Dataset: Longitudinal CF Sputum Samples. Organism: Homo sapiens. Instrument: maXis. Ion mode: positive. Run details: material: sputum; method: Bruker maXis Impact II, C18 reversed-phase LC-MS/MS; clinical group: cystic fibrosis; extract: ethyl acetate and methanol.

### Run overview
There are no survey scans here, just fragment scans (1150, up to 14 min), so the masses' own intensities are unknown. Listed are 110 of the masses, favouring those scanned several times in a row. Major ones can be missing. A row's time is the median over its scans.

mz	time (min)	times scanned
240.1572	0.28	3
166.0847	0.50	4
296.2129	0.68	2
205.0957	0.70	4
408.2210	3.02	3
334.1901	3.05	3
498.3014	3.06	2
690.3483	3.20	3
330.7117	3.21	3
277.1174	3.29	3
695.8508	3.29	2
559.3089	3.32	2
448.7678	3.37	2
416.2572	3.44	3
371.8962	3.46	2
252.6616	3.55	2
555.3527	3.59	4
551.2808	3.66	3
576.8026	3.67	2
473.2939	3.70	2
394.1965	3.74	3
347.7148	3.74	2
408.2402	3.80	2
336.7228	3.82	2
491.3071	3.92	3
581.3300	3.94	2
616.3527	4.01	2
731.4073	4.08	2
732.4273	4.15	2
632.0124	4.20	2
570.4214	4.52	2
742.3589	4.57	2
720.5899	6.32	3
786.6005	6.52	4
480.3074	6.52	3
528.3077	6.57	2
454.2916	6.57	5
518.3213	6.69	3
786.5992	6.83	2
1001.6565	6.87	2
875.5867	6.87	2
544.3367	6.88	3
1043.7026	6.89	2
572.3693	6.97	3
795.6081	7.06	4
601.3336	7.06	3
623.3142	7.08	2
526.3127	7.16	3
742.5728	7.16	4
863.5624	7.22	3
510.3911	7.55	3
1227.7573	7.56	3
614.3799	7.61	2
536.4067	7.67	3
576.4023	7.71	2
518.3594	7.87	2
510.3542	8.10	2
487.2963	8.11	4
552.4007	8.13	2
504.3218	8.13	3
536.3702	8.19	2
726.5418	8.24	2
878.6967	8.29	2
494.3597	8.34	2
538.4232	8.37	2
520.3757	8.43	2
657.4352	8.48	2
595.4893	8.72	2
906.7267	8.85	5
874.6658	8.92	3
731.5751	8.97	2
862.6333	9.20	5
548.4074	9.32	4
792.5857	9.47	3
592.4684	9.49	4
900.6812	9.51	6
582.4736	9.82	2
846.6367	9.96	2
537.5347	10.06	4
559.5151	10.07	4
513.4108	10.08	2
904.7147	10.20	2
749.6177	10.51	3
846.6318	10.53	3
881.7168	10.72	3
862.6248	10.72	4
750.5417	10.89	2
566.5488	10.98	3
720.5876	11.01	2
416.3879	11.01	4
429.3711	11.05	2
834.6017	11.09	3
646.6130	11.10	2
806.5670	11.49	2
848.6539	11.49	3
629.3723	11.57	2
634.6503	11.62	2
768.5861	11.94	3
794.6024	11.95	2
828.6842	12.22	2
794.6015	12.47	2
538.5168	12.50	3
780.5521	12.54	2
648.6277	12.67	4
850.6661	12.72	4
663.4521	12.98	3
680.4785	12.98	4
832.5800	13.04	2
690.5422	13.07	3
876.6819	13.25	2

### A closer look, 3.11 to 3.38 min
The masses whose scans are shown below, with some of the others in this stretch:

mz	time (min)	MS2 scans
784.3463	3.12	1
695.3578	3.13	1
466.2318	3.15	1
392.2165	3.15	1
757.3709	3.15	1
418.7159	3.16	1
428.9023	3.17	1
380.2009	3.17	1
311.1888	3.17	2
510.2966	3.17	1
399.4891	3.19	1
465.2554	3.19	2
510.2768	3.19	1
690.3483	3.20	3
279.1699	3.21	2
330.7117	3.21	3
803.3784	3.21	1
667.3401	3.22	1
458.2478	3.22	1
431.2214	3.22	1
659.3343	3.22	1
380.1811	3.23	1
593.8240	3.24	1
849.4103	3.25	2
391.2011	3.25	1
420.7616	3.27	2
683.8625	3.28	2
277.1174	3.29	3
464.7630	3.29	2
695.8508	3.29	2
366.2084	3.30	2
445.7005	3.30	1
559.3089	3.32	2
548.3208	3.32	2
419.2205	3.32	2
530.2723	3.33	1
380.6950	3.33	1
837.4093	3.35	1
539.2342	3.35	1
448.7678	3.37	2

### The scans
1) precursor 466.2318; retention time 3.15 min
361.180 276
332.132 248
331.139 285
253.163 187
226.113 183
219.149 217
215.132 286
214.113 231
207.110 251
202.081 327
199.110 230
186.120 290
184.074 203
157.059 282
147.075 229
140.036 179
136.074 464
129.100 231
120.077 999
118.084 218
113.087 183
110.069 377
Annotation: Ion C21H32N5O7+, likely [M+H]+ of C21H31N5O7; structure open. This scan alone may not settle the call. (p = 0.76).
Candidates for C21H31N5O7 [M+H]+, with the chance of each: CC(C)C(NC(=O)C(Cc1ccccc1)NC(=O)C(CO)NC(=O)C(N)CC(N)=O)C(=O)O (in silico), p=0.11; not listed, p=0.89

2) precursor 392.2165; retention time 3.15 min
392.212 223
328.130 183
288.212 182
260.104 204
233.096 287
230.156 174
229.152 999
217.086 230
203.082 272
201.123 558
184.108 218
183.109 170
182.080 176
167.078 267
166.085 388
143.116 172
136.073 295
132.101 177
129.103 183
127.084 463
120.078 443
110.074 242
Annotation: Ion C20H30N3O5+, likely [M+H]+ of C20H29N3O5; structure open. This scan alone may not settle the call. (p = 0.76).
Candidates for C20H29N3O5 [M+H]+, with the chance of each: Tyr-Pro-Ile, CCC(C)C(NC(=O)C1CCCN1C(=O)C(N)Cc1ccc(O)cc1)C(=O)O, p=0.15; Tyr-Pro-Leu, CC(C)CC(NC(=O)C1CCCN1C(=O)C(N)Cc1ccc(O)cc1)C(=O)O, p=0.08; not listed, p=0.77

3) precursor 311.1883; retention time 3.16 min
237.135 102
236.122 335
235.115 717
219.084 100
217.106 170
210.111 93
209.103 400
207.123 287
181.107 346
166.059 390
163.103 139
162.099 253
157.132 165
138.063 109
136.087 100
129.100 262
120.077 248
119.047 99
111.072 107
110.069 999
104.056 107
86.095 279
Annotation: By mass alone: 86.095 C5H12N+. Possible markers: 86.095 (leucine or isoleucine immonium). No confident formula. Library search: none.

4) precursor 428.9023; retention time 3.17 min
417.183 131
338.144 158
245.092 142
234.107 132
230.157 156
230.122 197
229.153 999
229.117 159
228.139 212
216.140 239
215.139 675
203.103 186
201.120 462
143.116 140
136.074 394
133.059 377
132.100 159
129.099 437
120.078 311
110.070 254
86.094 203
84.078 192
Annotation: By mass alone: 86.094 C5H12N+. Possible markers: 86.094 (leucine or isoleucine immonium). No confident formula. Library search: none.

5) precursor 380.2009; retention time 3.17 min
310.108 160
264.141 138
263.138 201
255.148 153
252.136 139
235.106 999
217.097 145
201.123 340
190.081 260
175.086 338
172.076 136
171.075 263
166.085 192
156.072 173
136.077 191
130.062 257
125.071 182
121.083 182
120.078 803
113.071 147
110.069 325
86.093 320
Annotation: By mass alone: 125.071 C6H9N2O+, 113.071 C5H9N2O+. No confident formula. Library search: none.

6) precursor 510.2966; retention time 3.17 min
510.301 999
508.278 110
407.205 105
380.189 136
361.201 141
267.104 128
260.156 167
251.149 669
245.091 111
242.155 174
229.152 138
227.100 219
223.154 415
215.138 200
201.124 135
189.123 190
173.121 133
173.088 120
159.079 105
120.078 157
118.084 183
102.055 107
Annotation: By mass alone: 118.084 C5H12NO2+, 102.055 C4H8NO2+. No confident formula. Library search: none.

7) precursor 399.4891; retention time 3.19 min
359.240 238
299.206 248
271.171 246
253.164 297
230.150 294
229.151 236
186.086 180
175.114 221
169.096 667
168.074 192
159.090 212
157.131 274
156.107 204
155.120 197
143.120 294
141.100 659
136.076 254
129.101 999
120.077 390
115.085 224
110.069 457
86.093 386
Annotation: By mass alone: 115.085 C5H11N2O+. No confident formula. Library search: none.

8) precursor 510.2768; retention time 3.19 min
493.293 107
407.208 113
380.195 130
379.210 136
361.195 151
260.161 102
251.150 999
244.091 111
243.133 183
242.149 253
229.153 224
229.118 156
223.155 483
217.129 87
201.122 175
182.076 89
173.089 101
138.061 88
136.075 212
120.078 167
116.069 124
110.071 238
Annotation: By mass alone: 116.069 C5H10NO2+. No confident formula. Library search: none.

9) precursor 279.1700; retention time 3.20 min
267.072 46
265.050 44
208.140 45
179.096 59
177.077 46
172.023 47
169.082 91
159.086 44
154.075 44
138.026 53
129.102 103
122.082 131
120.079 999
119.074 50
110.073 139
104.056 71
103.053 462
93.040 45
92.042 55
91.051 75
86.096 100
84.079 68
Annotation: [M+H]+ of C15H22N2O3; a weak lead is H-Phe-Leu-OH, CC(C)CC(NC(=O)C(N)Cc1ccccc1)C(=O)O or something close to it. (p = 0.58).
Candidates for C15H22N2O3 [M+H]+, with the chance of each: H-Phe-Leu-OH, CC(C)CC(NC(=O)C(N)Cc1ccccc1)C(=O)O, p=0.15; not listed, p=0.85

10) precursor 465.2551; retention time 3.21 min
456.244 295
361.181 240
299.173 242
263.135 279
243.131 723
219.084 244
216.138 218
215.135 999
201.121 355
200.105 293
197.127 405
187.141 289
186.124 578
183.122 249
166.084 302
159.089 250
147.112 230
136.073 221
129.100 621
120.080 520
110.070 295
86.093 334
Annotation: By mass alone: 120.080 C8H10N+. Possible markers: 120.080 (phenylalanine immonium). No confident formula. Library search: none.

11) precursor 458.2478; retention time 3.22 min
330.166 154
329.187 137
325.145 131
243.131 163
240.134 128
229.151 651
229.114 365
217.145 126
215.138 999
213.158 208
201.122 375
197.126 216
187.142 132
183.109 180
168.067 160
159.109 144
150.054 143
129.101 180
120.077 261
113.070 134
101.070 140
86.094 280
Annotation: By mass alone: 113.070 C5H9N2O+, 101.070 C4H9N2O+. No confident formula. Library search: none.

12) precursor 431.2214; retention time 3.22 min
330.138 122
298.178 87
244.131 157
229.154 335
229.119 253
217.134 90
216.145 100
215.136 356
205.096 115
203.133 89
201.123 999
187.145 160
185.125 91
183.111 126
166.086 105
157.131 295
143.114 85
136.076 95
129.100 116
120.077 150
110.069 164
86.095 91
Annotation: By mass alone: 86.095 C5H12N+. No confident formula. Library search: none.

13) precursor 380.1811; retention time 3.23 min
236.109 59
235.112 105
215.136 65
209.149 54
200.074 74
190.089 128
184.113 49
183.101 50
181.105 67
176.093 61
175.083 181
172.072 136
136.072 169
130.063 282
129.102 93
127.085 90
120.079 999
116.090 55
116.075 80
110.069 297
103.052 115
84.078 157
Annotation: [M+H]+ of C18H25N3O6; a weak lead is Asp-Phe-Val, CC(C)C(NC(=O)C(Cc1ccccc1)NC(=O)C(N)CC(=O)O)C(=O)O or something close to it. This scan alone may not settle the call. (p = 0.51)

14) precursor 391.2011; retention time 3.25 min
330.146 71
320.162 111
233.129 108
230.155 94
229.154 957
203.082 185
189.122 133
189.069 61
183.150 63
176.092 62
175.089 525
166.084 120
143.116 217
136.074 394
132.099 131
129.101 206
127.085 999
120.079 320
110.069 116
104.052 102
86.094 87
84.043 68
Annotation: No confident formula. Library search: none.

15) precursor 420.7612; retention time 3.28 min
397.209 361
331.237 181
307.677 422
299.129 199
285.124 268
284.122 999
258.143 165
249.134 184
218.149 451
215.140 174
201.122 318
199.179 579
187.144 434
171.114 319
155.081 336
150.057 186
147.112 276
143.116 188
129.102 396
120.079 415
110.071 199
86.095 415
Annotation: By mass alone: 86.095 C5H12N+. Possible markers: 86.095 (leucine or isoleucine immonium). No confident formula. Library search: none.

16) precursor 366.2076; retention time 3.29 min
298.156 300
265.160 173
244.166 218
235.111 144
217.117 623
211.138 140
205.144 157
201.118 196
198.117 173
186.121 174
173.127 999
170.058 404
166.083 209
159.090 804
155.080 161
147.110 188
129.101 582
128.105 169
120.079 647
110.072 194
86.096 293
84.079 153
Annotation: Ion formula probably C14H33NNaO8+. This ion alone may not settle the call.

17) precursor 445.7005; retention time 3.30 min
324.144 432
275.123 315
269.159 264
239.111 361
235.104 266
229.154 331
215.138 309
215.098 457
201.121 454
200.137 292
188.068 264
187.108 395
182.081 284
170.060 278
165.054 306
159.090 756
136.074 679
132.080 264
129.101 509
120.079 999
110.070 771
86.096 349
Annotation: By mass alone: 132.080 C9H10N+, 86.096 C5H12N+. Possible markers: 86.096 (leucine or isoleucine immonium). No confident formula. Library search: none.

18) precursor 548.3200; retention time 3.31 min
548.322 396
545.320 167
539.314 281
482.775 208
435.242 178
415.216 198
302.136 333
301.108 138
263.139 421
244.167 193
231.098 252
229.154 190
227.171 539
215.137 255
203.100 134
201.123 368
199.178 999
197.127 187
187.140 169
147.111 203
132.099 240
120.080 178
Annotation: By mass alone: 147.111 C6H15N2O2+, 120.080 C8H10N+. Possible markers: 120.080 (phenylalanine immonium). No confident formula. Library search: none.

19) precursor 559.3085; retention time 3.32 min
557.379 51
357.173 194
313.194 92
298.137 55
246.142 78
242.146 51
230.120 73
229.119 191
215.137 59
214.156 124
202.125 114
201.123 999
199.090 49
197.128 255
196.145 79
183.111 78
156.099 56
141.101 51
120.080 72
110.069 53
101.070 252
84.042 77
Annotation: Ion C24H43N6O9+, likely [M+H]+ of C24H42N6O9; structure open. (p = 0.72)

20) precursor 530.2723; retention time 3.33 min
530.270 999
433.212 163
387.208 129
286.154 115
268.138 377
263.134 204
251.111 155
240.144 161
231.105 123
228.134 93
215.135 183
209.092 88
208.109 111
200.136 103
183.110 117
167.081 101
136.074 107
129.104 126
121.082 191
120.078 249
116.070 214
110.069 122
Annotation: By mass alone: 116.070 C5H10NO2+. No confident formula. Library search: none.

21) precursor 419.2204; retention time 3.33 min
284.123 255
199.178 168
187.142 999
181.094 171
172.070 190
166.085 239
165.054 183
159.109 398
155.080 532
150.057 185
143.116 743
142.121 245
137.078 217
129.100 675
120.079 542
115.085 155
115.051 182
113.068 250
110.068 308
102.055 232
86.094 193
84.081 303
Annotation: By mass alone: 115.085 C5H11N2O+, 102.055 C4H8NO2+, 86.094 C5H12N+, 84.081 C5H10N+. Possible markers: 86.094 (leucine or isoleucine immonium), 84.081 (lysine or pipecolate immonium). No confident formula. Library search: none.

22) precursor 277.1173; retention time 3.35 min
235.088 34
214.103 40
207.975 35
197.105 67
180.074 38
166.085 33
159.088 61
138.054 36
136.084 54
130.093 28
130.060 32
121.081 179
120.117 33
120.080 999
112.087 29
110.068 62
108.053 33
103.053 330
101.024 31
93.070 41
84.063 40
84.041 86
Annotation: Ion C14H17N2O4+, likely [M+H]+ of C14H16N2O4; structure open. (p = 0.86)

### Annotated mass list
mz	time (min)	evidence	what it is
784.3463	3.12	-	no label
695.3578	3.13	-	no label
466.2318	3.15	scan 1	probably C21H31N5O7 [M+H]+
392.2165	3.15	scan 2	probably C20H29N3O5 [M+H]+
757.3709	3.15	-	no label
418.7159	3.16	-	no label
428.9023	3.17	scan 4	no label
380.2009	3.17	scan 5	no label
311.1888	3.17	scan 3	no label
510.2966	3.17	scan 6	no label
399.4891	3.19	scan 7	no label
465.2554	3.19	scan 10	no label
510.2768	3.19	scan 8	no label
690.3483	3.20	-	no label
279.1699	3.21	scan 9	tentatively H-Phe-Leu-OH or an isomer, C15H22N2O3 [M+H]+
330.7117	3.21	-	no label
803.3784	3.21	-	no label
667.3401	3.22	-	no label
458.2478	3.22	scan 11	no label
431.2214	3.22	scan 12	no label
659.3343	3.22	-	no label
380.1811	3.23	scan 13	tentatively Asp-Phe-Val or an isomer, C18H25N3O6 [M+H]+
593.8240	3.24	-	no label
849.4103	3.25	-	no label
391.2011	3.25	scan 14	no label
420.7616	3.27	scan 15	no label
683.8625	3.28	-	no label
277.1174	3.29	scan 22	probably C14H16N2O4 [M+H]+
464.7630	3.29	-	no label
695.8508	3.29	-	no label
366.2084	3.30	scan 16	tentatively C14H33NNaO8+
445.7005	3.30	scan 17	no label
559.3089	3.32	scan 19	probably C24H42N6O9 [M+H]+
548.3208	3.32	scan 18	no label
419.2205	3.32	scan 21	no label
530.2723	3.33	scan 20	no label
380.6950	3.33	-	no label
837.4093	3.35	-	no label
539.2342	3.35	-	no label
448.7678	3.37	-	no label